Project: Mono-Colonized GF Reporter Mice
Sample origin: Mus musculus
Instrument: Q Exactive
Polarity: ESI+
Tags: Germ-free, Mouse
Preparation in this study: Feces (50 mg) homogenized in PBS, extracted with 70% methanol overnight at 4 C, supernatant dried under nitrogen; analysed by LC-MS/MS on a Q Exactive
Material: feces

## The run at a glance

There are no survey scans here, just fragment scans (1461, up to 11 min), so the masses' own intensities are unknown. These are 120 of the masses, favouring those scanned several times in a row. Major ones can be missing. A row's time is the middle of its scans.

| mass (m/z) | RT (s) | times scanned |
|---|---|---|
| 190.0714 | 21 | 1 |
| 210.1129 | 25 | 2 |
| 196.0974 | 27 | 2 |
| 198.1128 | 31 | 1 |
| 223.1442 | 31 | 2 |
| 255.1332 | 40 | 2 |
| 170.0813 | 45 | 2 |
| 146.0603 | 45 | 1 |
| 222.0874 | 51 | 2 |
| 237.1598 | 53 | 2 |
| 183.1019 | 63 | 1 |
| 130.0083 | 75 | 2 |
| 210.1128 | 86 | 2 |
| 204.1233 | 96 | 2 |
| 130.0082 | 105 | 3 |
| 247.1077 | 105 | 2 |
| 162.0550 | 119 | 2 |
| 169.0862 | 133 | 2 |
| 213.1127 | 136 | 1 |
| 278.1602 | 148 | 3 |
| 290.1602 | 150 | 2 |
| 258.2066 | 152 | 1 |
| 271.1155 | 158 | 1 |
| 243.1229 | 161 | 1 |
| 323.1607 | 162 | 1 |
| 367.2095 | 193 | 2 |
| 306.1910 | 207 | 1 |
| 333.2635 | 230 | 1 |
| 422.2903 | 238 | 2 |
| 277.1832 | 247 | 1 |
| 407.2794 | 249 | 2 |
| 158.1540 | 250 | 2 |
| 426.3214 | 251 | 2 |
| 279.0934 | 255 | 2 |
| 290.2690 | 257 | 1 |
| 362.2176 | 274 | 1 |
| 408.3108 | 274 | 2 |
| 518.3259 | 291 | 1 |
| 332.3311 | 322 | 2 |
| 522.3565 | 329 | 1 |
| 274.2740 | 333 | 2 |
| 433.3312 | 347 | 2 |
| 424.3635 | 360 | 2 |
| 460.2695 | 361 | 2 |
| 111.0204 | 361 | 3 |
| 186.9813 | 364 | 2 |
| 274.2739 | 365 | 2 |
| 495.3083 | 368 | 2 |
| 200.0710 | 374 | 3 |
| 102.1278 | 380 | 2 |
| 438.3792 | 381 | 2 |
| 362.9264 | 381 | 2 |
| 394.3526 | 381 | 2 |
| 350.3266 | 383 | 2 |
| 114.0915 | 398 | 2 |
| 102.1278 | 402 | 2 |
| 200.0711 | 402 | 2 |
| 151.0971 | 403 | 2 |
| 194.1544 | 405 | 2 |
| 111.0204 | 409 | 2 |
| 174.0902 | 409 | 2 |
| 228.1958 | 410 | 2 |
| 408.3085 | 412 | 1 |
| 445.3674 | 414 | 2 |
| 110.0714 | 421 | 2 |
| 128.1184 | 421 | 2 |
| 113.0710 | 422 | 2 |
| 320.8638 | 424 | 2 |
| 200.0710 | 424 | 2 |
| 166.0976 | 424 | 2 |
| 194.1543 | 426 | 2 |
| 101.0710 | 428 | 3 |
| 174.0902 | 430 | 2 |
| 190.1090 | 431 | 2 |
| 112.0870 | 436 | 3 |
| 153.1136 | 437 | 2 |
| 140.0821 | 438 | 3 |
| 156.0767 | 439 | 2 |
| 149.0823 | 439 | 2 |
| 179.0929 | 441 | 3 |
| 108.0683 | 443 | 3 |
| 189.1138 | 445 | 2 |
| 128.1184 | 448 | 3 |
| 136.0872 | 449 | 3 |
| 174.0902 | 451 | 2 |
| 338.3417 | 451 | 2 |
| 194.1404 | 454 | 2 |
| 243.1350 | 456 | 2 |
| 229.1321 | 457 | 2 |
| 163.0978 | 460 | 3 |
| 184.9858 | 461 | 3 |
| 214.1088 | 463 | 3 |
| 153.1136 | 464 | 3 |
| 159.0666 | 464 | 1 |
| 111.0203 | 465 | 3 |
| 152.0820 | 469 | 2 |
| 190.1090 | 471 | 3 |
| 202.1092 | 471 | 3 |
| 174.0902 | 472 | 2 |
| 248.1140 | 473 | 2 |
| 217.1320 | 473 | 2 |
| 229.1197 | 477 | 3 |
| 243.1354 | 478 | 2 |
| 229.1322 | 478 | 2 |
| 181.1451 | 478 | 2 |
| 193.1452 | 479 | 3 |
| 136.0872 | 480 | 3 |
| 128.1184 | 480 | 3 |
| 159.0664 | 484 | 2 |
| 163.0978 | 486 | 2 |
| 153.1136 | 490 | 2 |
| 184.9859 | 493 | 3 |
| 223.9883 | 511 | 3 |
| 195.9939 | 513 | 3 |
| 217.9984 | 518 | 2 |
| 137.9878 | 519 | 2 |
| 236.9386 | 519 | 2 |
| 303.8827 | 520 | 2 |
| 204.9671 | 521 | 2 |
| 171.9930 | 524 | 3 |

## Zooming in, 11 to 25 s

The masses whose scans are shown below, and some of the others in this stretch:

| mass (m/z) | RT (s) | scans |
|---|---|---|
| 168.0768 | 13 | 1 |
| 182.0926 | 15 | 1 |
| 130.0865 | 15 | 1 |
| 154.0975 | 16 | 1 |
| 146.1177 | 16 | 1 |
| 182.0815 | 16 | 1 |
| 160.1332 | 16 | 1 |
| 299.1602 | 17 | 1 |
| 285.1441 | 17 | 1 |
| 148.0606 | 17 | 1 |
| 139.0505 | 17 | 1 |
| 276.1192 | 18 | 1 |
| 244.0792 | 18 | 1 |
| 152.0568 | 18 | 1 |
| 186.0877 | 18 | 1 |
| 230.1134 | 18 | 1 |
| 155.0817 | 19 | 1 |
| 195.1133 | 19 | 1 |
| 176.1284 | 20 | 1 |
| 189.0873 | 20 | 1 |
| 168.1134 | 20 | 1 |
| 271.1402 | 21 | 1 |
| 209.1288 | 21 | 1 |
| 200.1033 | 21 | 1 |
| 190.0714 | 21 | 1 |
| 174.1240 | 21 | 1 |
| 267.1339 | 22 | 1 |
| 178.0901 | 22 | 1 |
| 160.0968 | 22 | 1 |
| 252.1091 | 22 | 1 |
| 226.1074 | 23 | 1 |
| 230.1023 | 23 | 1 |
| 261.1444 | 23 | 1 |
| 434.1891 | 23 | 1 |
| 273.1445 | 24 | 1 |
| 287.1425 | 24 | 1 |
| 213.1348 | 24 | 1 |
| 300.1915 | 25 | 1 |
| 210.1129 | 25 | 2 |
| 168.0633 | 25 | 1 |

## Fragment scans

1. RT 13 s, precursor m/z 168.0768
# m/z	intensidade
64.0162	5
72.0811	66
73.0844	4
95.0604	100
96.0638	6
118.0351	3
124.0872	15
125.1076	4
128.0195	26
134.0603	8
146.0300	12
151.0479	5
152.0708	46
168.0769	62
[M+H]+ of C7H9N3O2, probably Spinacine, O=C(O)C1Cc2[nH]cnc2CN1. (p = 0.82). Likely class: Carboxylic acids and derivatives.
Chance of each structure for C7H9N3O2 [M+H]+:
Spinacine, O=C(O)C1Cc2[nH]cnc2CN1 0.82
none of these 0.18
Annotated peaks:
72.0811: C4H10N+ (C3N2O2 lost)
95.0604: C5H7N2+ (C2H3NO2 lost)
124.0872: C6H10N3+ (CO2 lost)
168.0769: C7H10N3O2+ precursor

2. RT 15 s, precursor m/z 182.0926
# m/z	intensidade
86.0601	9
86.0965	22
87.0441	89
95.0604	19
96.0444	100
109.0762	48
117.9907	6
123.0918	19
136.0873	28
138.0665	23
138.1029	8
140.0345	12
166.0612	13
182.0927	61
C8H12N3O2+; most likely C8H11N3O2 as [M+H]+. No structure assigned. (p = 0.82).
Chance of each structure for C8H11N3O2 [M+H]+:
Cn1cnc2c1CC(C(=O)O)NC2 0.07
CC1NC(C(=O)O)Cc2[nH]cnc21 0.03
none of these 0.90
Annotated peaks:
86.0601: C4H8NO+ (C4H4N2O lost)
86.0965: C5H12N+ (C3N2O2 lost)
87.0441: C4H7O2+ (C4H5N3 lost)
95.0604: C5H7N2+ (C3H5NO2 lost)
96.0444: C5H6NO+ (C3H6N2O lost)
109.0762: C6H9N2+ (C2H3NO2 lost)
123.0918: C7H11N2+ (CHNO2 lost)
136.0873: C7H10N3+ (CH2O2 lost)
138.0665: C6H8N3O+ (C2H4O lost)
138.1029: C7H12N3+ (CO2 lost)
166.0612: C7H8N3O2+ (CH4 lost)
182.0927: C8H12N3O2+ precursor

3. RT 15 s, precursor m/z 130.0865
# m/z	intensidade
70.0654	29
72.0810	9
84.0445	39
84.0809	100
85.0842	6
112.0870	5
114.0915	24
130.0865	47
[M+H]+ of C6H11NO2; best candidate, uncertain: Pipecolic acid, O=C(O)C1CCCCN1. (p = 0.67). Likely class: Carboxylic acids and derivatives.
Chance of each structure for C6H11NO2 [M+H]+:
Pipecolic acid, O=C(O)C1CCCCN1 0.67
none of these 0.33
Annotated peaks:
70.0654: C4H8N+ (C2H4O2 lost)
72.0810: C4H10N+ (C2H2O2 lost)
84.0445: C4H6NO+ (C2H6O lost)
84.0809: C5H10N+ (CH2O2 lost)
130.0865: C6H12NO2+ precursor

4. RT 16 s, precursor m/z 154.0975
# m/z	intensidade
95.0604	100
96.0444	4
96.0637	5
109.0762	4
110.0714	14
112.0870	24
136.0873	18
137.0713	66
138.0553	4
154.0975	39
Best structure, with high confidence: N-Acetylhistamine, CC(=O)NCCc1c[nH]cn1 (C7H11N3O, [M+H]+). (p = 0.91).
Chance of each structure for C7H11N3O [M+H]+:
N-Acetylhistamine, CC(=O)NCCc1c[nH]cn1 0.91
none of these 0.09
Annotated peaks:
95.0604: C5H7N2+ (piece *CCc1c[nH]cn1)
96.0444: C5H6NO+ (C2H6N2 lost)
109.0762: C6H9N2+ (CH3NO lost)
110.0714: C5H8N3+ (C2H4O lost)
112.0870: C5H10N3+ (C2H2O lost)
136.0873: C7H10N3+ (H2O lost)
137.0713: C7H9N2O+ (NH3 lost)
154.0975: C7H12N3O+ precursor

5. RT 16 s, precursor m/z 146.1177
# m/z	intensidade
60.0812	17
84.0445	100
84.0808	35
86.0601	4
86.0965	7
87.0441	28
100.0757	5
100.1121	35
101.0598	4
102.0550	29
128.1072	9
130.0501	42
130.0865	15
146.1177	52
Ion formula C7H16NO2+; adduct and structure open. (p = 1.00). Likely class: Carboxylic acids and derivatives.
Annotated peaks:
60.0812: C3H10N+ (C4H6O2 lost)
84.0445: C4H6NO+
84.0808: C5H10N+ (C2H6O2 lost)
86.0965: C5H12N+ (C2H4O2 lost)
87.0441: C4H7O2+ (C3H9N lost)
100.0757: C5H10NO+ (C2H6O lost)
100.1121: C6H14N+ (CH2O2 lost)
102.0550: C4H8NO2+ (C3H8 lost)
128.1072: C7H14NO+ (H2O lost)
130.0865: C6H12NO2+ (CH4 lost)
146.1177: C7H16NO2+ precursor

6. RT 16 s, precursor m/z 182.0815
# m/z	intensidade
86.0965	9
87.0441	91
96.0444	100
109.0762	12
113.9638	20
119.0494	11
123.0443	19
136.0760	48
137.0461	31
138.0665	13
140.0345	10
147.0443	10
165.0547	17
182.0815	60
[M+H]+ of C9H11NO3; best candidate, uncertain: Tyrosine, NC(Cc1ccc(O)cc1)C(=O)O. (p = 0.65).
Chance of each structure for C9H11NO3 [M+H]+:
Tyrosine, NC(Cc1ccc(O)cc1)C(=O)O 0.65
none of these 0.35
Annotated peaks:
87.0441: C4H7O2+ (C5H5NO lost)
96.0444: C5H6NO+ (C4H6O2 lost)
119.0494: C8H7O+ (CH5NO2 lost)
123.0443: C7H7O2+ (C2H5NO lost)
136.0760: C8H10NO+ (CH2O2 lost)
140.0345: C6H6NO3+ (C3H6 lost)
147.0443: C9H7O2+ (H2O + NH3 lost)
165.0547: C9H9O3+ (NH3 lost)
182.0815: C9H12NO3+ precursor

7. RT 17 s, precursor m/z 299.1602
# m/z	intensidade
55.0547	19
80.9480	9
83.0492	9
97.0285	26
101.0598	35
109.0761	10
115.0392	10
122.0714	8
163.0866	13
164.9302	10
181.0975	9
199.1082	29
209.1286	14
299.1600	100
Best ion formula, uncertain: C14H23N2O5+. Another ion of the same compound would help confirm this. (p = 0.60).
Annotated peaks:
55.0547: C4H7+
83.0492: C5H7O+
97.0285: C5H5O2+
101.0598: C5H9O2+ (C9H14N2O3 lost)
109.0761: C6H9N2+ (C8H14O5 lost)
115.0392: C5H7O3+ (C9H16N2O2 lost)
163.0866: C9H11N2O+ (C5H12O4 lost)
181.0975: C9H13N2O2+ (C5H10O3 lost)
199.1082: C9H15N2O3+ (C5H8O2 lost)
209.1286: C11H17N2O2+ (C3H6O3 lost)
299.1600: C14H23N2O5+ precursor

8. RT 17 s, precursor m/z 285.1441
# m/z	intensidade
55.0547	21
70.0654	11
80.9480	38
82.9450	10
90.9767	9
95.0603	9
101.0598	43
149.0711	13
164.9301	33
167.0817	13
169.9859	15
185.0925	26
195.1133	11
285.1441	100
Low-mass fragments fit 167.0817 C8H11N2O2+, 101.0598 C5H9O2+, 95.0603 C5H7N2+, 70.0654 C4H8N+, 55.0547 C4H7+. Commonly read as 70.0654 (proline immonium), though other structures fit.

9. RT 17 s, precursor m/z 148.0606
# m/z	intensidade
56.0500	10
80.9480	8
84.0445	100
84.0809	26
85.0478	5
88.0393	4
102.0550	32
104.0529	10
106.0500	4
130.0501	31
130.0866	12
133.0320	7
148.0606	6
Ion formula C5H10NO4+; adduct and structure open. (p = 1.00). Likely class: Carboxylic acids and derivatives.
Annotated peaks:
56.0500: C3H6N+ (C2H4O4 lost)
84.0445: C4H6NO+ (CH2O2 + H2O lost)
102.0550: C4H8NO2+ (CH2O2 lost)
130.0501: C5H8NO3+ (H2O lost)
148.0606: C5H10NO4+ precursor

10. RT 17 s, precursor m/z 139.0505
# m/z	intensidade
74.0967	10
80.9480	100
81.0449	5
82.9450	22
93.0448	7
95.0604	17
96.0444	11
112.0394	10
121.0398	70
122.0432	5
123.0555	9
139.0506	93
[M+H]+ of C6H6N2O2; best candidate, uncertain: Urocanic acid, O=C(O)C=Cc1cnc[nH]1.

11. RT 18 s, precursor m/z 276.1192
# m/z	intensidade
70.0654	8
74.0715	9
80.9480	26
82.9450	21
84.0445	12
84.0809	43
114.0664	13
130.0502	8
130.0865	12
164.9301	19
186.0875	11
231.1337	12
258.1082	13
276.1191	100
C10H18N3O6+; most likely C10H17N3O6 as [M+H]+. No structure assigned. (p = 0.87). Likely class: Carboxylic acids and derivatives. This scan alone may not settle the call.
Chance of each structure for C10H17N3O6 [M+H]+:
Gln-Glu, NC(=O)CCC(N)C(=O)NC(CCC(=O)O)C(=O)O 0.17
gamma-Glutamylglutamine, NC(=O)CCC(NC(=O)CCC(N)C(=O)O)C(=O)O 0.11
2-[(4,5-diamino-5-oxopentanoyl)amino]pentanedioic acid, NC(=O)C(N)CCC(=O)NC(CCC(=O)O)C(=O)O 0.03
none of these 0.69
Annotated peaks:
70.0654: C4H8N+
84.0445: C4H6NO+ (C6H12N2O5 lost)
84.0809: C5H10N+ (C5H8N2O6 lost)
114.0664: C4H8N3O+ (C6H10O5 lost)
130.0502: C5H8NO3+ (C5H10N2O3 lost)
130.0865: C6H12NO2+ (C4H6N2O4 lost)
186.0875: C7H12N3O3+ (C3H6O3 lost)
258.1082: C10H16N3O5+ (H2O lost)
276.1191: C10H18N3O6+ precursor

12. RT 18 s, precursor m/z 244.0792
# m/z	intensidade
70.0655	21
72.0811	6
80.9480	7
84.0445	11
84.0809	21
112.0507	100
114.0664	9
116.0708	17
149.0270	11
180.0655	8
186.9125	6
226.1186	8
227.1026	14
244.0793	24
Ion formula C8H15NNaO6+; adduct and structure open. Another ion of the same compound would help confirm this.

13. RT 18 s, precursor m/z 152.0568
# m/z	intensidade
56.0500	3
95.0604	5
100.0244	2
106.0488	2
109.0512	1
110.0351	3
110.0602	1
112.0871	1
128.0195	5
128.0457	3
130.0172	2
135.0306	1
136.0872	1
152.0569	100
Ion formula C5H6N5O+; adduct and structure open.

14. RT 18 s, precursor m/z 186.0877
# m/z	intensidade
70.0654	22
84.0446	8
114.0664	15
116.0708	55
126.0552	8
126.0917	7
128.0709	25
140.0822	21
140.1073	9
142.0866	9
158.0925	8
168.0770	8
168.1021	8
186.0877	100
Best ion formula, uncertain: C7H12N3O3+. (p = 0.81).
Chance of each structure for C7H11N3O3 [M+H]+:
N=C(N)C(=O)N1CCCC1C(=O)O (in silico) 0.11
none of these 0.89
Annotated peaks:
70.0654: C4H8N+ (C3H4N2O3 lost)
84.0446: C4H6NO+ (C3H6N2O2 lost)
114.0664: C4H8N3O+ (C3H4O2 lost)
116.0708: C5H10NO2+ (C2H2N2O lost)
126.0552: C6H8NO2+ (CH4N2O lost)
128.0709: C6H10NO2+ (CH2N2O lost)
140.0822: C6H10N3O+ (CH2O2 lost)
158.0925: C6H12N3O2+ (CO lost)
168.0770: C7H10N3O2+ (H2O lost)
186.0877: C7H12N3O3+ precursor

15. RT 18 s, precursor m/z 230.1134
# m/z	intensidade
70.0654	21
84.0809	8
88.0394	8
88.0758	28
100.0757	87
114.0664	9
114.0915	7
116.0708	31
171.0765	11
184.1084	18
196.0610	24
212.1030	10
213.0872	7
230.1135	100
C9H16N3O4+; most likely C9H15N3O4 as [M+H]+. No structure assigned. (p = 0.88).
Chance of each structure for C9H15N3O4 [M+H]+:
asparagylproline, NC(=O)CC(N)C(=O)N1CCCC1C(=O)O 0.48
none of these 0.52
Annotated peaks:
70.0654: C4H8N+ (C5H8N2O4 lost)
84.0809: C5H10N+ (C4H6N2O4 lost)
88.0394: C3H6NO2+ (C6H10N2O2 lost)
88.0758: C4H10NO+ (C5H6N2O3 lost)
100.0757: C5H10NO+ (C4H6N2O3 lost)
114.0664: C4H8N3O+ (C5H8O3 lost)
114.0915: C6H12NO+ (C3H4N2O3 lost)
116.0708: C5H10NO2+ (C4H6N2O2 lost)
171.0765: C7H11N2O3+ (C2H5NO lost)
184.1084: C8H14N3O2+ (CH2O2 lost)
212.1030: C9H14N3O3+ (H2O lost)
213.0872: C9H13N2O4+ (NH3 lost)
230.1135: C9H16N3O4+ precursor

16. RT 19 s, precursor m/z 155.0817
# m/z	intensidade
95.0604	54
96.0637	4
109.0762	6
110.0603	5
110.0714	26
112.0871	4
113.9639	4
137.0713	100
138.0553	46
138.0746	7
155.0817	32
C7H11N2O2+; most likely C7H10N2O2 as [M+H]+. No structure assigned. (p = 0.95).
Chance of each structure for C7H10N2O2 [M+H]+:
3-(1-methylimidazol-4-yl)propanoic acid, Cn1cnc(CCC(=O)O)c1 0.13
none of these 0.87
Annotated peaks:
95.0604: C5H7N2+ (C2H4O2 lost)
109.0762: C6H9N2+ (CH2O2 lost)
110.0603: C6H8NO+ (CH3NO lost)
137.0713: C7H9N2O+ (H2O lost)
138.0553: C7H8NO2+ (NH3 lost)
155.0817: C7H11N2O2+ precursor

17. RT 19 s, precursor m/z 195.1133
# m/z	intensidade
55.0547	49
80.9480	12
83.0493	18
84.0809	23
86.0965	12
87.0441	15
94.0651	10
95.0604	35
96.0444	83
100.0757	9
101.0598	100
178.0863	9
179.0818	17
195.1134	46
Best ion formula, uncertain: C10H15N2O2+. (p = 0.58).
Annotated peaks:
55.0547: C4H7+ (C6H8N2O2 lost)
83.0493: C5H7O+ (C5H8N2O lost)
84.0809: C5H10N+ (C5H5NO2 lost)
86.0965: C5H12N+ (C5H3NO2 lost)
87.0441: C4H7O2+ (C6H8N2 lost)
94.0651: C6H8N+ (C4H7NO2 lost)
95.0604: C5H7N2+ (C5H8O2 lost)
96.0444: C5H6NO+ (C5H9NO lost)
100.0757: C5H10NO+ (C5H5NO lost)
101.0598: C5H9O2+ (C5H6N2 lost)
178.0863: C10H12NO2+ (NH3 lost)
179.0818: C9H11N2O2+ (CH4 lost)
195.1134: C10H15N2O2+ precursor

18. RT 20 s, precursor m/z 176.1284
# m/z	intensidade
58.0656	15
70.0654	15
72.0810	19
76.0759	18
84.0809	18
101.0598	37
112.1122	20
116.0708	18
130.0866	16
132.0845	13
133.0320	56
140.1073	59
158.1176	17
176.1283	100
C8H18NO3+; most likely C8H17NO3 as [M+H]+. No structure assigned. (p = 0.96).
Chance of each structure for C8H17NO3 [M+H]+:
5-(2-hydroxypropylamino)pentanoic acid, CC(O)CNCCCCC(=O)O 0.33
5-(1-hydroxypropan-2-ylamino)pentanoic acid, CC(CO)NCCCCC(=O)O 0.06
none of these 0.61
Annotated peaks:
58.0656: C3H8N+ (C5H10O3 lost)
70.0654: C4H8N+ (C4H10O3 lost)
72.0810: C4H10N+ (C4H8O3 lost)
76.0759: C3H10NO+ (C5H8O2 lost)
84.0809: C5H10N+ (C3H8O3 lost)
101.0598: C5H9O2+ (C3H9NO lost)
112.1122: C7H14N+ (CH2O2 + H2O lost)
116.0708: C5H10NO2+ (C3H8O lost)
130.0866: C6H12NO2+ (C2H6O lost)
140.1073: C8H14NO+ (2 H2O lost)
158.1176: C8H16NO2+ (H2O lost)
176.1283: C8H18NO3+ precursor

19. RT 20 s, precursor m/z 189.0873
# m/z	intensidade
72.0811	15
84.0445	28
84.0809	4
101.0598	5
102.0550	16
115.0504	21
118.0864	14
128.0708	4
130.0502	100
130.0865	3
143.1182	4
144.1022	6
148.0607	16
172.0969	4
Best ion formula, uncertain: C7H13N2O4+. Another ion of the same compound would help confirm this. (p = 0.80).
Annotated peaks:
72.0811: C4H10N+ (C3H3NO4 lost)
84.0445: C4H6NO+ (C3H7NO3 lost)
84.0809: C5H10N+ (C2H3NO4 lost)
101.0598: C5H9O2+ (C2H4N2O2 lost)
102.0550: C4H8NO2+ (C3H5NO2 lost)
115.0504: C4H7N2O2+ (C3H6O2 lost)
118.0864: C5H12NO2+ (C2HNO2 lost)
130.0502: C5H8NO3+ (C2H5NO lost)
148.0607: C5H10NO4+ (C2H3N lost)

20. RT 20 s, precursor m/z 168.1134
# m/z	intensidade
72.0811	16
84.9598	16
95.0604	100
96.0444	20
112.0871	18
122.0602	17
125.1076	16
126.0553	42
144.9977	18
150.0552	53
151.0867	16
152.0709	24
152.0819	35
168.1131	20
C8H14N3O+; most likely C8H13N3O as [M+H]+. No structure assigned. (p = 0.81).
Annotated peaks:
72.0811: C4H10N+ (C4H4N2O lost)
95.0604: C5H7N2+ (C3H7NO lost)
96.0444: C5H6NO+ (C3H8N2 lost)
112.0871: C5H10N3+ (C3H4O lost)
122.0602: C7H8NO+ (CH6N2 lost)
125.1076: C7H13N2+ (HNCO lost)
151.0867: C8H11N2O+ (NH3 lost)
152.0819: C7H10N3O+ (CH4 lost)
168.1131: C8H14N3O+ precursor

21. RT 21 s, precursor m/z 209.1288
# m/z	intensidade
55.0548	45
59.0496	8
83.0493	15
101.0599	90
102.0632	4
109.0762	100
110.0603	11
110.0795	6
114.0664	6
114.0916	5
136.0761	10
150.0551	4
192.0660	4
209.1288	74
Best ion formula, uncertain: C11H17N2O2+. (p = 0.84).
Annotated peaks:
55.0548: C4H7+ (C7H10N2O2 lost)
59.0496: C3H7O+ (C8H10N2O lost)
83.0493: C5H7O+ (C6H10N2O lost)
101.0599: C5H9O2+ (C6H8N2 lost)
109.0762: C6H9N2+ (C5H8O2 lost)
110.0603: C6H8NO+ (C5H9NO lost)
114.0916: C6H12NO+ (C5H5NO lost)
136.0761: C8H10NO+ (C3H7NO lost)
150.0551: C8H8NO2+ (C3H9N lost)
209.1288: C11H17N2O2+ precursor

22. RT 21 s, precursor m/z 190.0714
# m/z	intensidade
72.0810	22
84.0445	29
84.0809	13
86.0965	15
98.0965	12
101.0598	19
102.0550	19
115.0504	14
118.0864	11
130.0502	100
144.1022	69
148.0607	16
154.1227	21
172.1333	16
[M+H]+ of C7H11NO5, probably N-acetyl-dl-glutamic acid, CC(=O)NC(CCC(=O)O)C(=O)O. (p = 0.84). Likely class: Carboxylic acids and derivatives.
Chance of each structure for C7H11NO5 [M+H]+:
N-acetyl-dl-glutamic acid, CC(=O)NC(CCC(=O)O)C(=O)O 0.84
none of these 0.16
Annotated peaks:
72.0810: C4H10N+ (C3H2O5 lost)
84.0445: C4H6NO+ (C3H6O4 lost)
84.0809: C5H10N+ (C2H2O5 lost)
101.0598: C5H9O2+ (C2H3NO3 lost)
102.0550: C4H8NO2+ (C3H4O3 lost)
118.0864: C5H12NO2+ (C2O3 lost)
130.0502: C5H8NO3+ (piece *CC(NC(C)=O)C(=O)O)
148.0607: C5H10NO4+ (C2H2O lost)

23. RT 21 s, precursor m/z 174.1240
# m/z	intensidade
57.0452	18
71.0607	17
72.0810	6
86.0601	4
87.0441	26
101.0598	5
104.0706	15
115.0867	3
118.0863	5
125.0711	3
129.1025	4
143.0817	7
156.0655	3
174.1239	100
C7H16N3O2+; most likely C7H15N3O2 as [M+H]+. No structure assigned. (p = 0.92). Likely class: Carboxylic acids and derivatives.
Chance of each structure for C7H15N3O2 [M+H]+:
CN=C(NC)NCCCC(=O)O (in silico) 0.22
none of these 0.78
Annotated peaks:
57.0452: C2H5N2+ (C5H11NO2 lost)
71.0607: C3H7N2+ (C4H9NO2 lost)
72.0810: C4H10N+ (C3H6N2O2 lost)
86.0601: C4H8NO+ (C3H8N2O lost)
87.0441: C4H7O2+ (C3H9N3 lost)
101.0598: C5H9O2+ (C2H7N3 lost)
104.0706: C4H10NO2+ (C3H6N2 lost)
115.0867: C5H11N2O+ (C2H5NO lost)
118.0863: C5H12NO2+ (C2H4N2 lost)
125.0711: C6H9N2O+
129.1025: C6H13N2O+ (CH3NO lost)
143.0817: C6H11N2O2+ (CH5N lost)
174.1239: C7H16N3O2+ precursor

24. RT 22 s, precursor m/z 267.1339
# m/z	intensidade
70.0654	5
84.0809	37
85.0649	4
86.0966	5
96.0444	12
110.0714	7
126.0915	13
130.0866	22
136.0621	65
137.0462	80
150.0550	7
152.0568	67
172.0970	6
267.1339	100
Ion formula C13H19N2O4+; adduct and structure open. This scan alone may not settle the call.

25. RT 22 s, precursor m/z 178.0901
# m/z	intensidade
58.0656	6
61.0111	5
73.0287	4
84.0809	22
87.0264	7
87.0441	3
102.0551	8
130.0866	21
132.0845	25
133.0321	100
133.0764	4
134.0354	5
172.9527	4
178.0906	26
C7H16NO2S+; most likely C7H15NO2S as [M+H]+. No structure assigned. (p = 0.97). Likely class: Carboxylic acids and derivatives.
Chance of each structure for C7H15NO2S [M+H]+:
2-(dimethylamino)-4-methylsulfanylbutanoic acid, CSCCC(C(=O)O)N(C)C 0.35
2-(ethylamino)-4-methylsulfanylbutanoic acid, CCNC(CCSC)C(=O)O 0.06
none of these 0.59
Annotated peaks:
58.0656: C3H8N+ (C4H8O2S lost)
61.0111: C2H5S+ (C5H11NO2 lost)
84.0809: C5H10N+ (C2H6O2S lost)
87.0264: C4H7S+ (C3H9NO2 lost)
102.0551: C4H8NO2+ (C3H8S lost)
130.0866: C6H12NO2+ (CH4S lost)
132.0845: C6H14NS+ (CH2O2 lost)
133.0321: C5H9O2S+ (C2H7N lost)
178.0906: C7H16NO2S+ precursor

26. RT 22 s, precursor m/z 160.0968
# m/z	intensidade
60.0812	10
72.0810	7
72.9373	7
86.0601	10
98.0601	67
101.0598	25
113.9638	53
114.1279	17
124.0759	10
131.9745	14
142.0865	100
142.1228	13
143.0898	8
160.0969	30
C7H14NO3+; most likely C7H13NO3 as [M+H]+. No structure assigned. (p = 0.93).
Chance of each structure for C7H13NO3 [M+H]+:
1-(2,3-dihydroxypropyl)pyrrolidin-2-one, O=C1CCCN1CC(O)CO (in silico) 0.12
none of these 0.88
Annotated peaks:
60.0812: C3H10N+ (C4H4O3 lost)
72.0810: C4H10N+ (C3H4O3 lost)
86.0601: C4H8NO+ (C3H6O2 lost)
98.0601: C5H8NO+ (C2H6O2 lost)
101.0598: C5H9O2+ (C2H5NO lost)
124.0759: C7H10NO+ (2 H2O lost)
142.0865: C7H12NO2+ (H2O lost)
160.0969: C7H14NO3+ precursor

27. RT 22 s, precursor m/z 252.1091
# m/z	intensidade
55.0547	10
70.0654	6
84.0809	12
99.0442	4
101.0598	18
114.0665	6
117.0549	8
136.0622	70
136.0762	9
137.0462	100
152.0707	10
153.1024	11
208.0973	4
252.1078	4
[M+H]+ of C10H13N5O3; best candidate, uncertain: Deoxyadenosine, Nc1ncnc2c1ncn2C1CC(O)C(CO)O1. (p = 0.53). Likely class: Purine nucleosides.
Chance of each structure for C10H13N5O3 [M+H]+:
Deoxyadenosine, Nc1ncnc2c1ncn2C1CC(O)C(CO)O1 0.53
cordycepin, Nc1ncnc2c1ncn2C1OC(CO)CC1O 0.03
none of these 0.44
Annotated peaks:
55.0547: C4H7+ (C6H7N5O3 lost)
70.0654: C4H8N+ (C6H6N4O3 lost)
84.0809: C5H10N+ (C5H4N4O3 lost)
99.0442: C5H7O2+ (C5H7N5O lost)
101.0598: C5H9O2+ (C5H5N5O lost)
114.0665: C4H8N3O+ (C6H6N2O2 lost)
117.0549: C5H9O3+ (C5H5N5 lost)
136.0622: C5H6N5+ (C5H8O3 lost)
136.0762: C8H10NO+ (C2H4N4O2 lost)
137.0462: C5H5N4O+ (C5H9NO2 lost)
152.0707: C8H10NO2+ (C2H4N4O lost)
153.1024: C8H13N2O+ (C2HN3O2 lost)
252.1078: C10H14N5O3+ precursor

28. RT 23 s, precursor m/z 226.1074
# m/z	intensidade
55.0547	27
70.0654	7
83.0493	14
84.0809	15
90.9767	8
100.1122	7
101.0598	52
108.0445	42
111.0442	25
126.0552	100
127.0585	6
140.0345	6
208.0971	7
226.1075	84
C11H16NO4+; most likely C11H15NO4 as [M+H]+. No structure assigned. (p = 0.84).
Annotated peaks:
55.0547: C4H7+ (C7H9NO4 lost)
70.0654: C4H8N+ (C7H8O4 lost)
83.0493: C5H7O+ (C6H9NO3 lost)
84.0809: C5H10N+ (C6H6O4 lost)
101.0598: C5H9O2+ (C6H7NO2 lost)
108.0445: C6H6NO+ (C5H10O3 lost)
111.0442: C6H7O2+ (C5H9NO2 lost)
126.0552: C6H8NO2+ (C5H8O2 lost)
140.0345: C6H6NO3+ (C5H10O lost)
208.0971: C11H14NO3+ (H2O lost)
226.1075: C11H16NO4+ precursor

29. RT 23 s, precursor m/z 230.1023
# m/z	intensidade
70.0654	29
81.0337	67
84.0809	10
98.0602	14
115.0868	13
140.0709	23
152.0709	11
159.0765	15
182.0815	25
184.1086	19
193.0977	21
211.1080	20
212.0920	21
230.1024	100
Ion formula C10H16NO5+; adduct and structure open. (p = 0.99).
Annotated peaks:
70.0654: C4H8N+ (C6H8O5 lost)
81.0337: C5H5O+ (C5H11NO4 lost)
84.0809: C5H10N+ (C5H6O5 lost)
98.0602: C5H8NO+ (C5H8O4 lost)
140.0709: C7H10NO2+ (C3H6O3 lost)
152.0709: C8H10NO2+ (C2H6O3 lost)
182.0815: C9H12NO3+ (CH4O2 lost)
212.0920: C10H14NO4+ (H2O lost)
230.1024: C10H16NO5+ precursor

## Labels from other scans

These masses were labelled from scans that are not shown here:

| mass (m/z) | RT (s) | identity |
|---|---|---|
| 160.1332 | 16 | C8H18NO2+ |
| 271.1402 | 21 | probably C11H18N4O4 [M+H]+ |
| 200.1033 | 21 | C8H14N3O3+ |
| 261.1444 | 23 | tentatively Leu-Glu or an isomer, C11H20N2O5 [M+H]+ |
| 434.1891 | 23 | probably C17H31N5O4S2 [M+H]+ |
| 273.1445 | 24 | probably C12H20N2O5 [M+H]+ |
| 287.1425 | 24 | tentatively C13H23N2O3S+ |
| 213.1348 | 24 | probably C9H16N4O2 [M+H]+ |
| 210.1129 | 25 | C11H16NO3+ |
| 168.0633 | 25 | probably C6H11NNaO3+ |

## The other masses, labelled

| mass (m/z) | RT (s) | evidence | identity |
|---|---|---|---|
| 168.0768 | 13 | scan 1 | likely Spinacine, C7H9N3O2 [M+H]+ |
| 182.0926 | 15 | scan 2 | probably C8H11N3O2 [M+H]+ |
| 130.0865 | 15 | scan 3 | tentatively Pipecolic acid, C6H11NO2 [M+H]+ |
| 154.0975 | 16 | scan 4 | N-Acetylhistamine, C7H11N3O [M+H]+ |
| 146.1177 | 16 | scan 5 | C7H16NO2+ |
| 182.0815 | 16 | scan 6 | tentatively Tyrosine, C9H11NO3 [M+H]+ |
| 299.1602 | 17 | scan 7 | tentatively C14H23N2O5+ |
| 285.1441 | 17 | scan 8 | unlabelled |
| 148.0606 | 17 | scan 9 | C5H10NO4+ |
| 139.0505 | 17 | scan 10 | tentatively Urocanic acid, C6H6N2O2 [M+H]+ |
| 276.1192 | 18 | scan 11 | probably C10H17N3O6 [M+H]+ |
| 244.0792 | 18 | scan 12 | probably C8H15NNaO6+ |
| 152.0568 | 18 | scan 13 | probably C5H6N5O+ |
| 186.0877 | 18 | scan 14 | tentatively C7H12N3O3+ |
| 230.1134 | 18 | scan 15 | probably C9H15N3O4 [M+H]+ |
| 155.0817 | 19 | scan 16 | probably C7H10N2O2 [M+H]+ |
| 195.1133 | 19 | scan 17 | tentatively C10H15N2O2+ |
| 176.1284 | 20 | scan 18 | probably C8H17NO3 [M+H]+ |
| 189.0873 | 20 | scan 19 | tentatively C7H13N2O4+ |
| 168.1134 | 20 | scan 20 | probably C8H13N3O [M+H]+ |
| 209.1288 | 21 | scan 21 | tentatively C11H17N2O2+ |
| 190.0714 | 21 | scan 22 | likely N-acetyl-dl-glutamic acid, C7H11NO5 [M+H]+ |
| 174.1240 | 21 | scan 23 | probably C7H15N3O2 [M+H]+ |
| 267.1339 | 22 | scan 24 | probably C13H19N2O4+ |
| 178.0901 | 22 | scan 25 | probably C7H15NO2S [M+H]+ |
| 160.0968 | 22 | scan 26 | probably C7H13NO3 [M+H]+ |
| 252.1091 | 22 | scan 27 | tentatively Deoxyadenosine, C10H13N5O3 [M+H]+ |
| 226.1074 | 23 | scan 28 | probably C11H15NO4 [M+H]+ |
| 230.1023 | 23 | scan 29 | C10H16NO5+ |
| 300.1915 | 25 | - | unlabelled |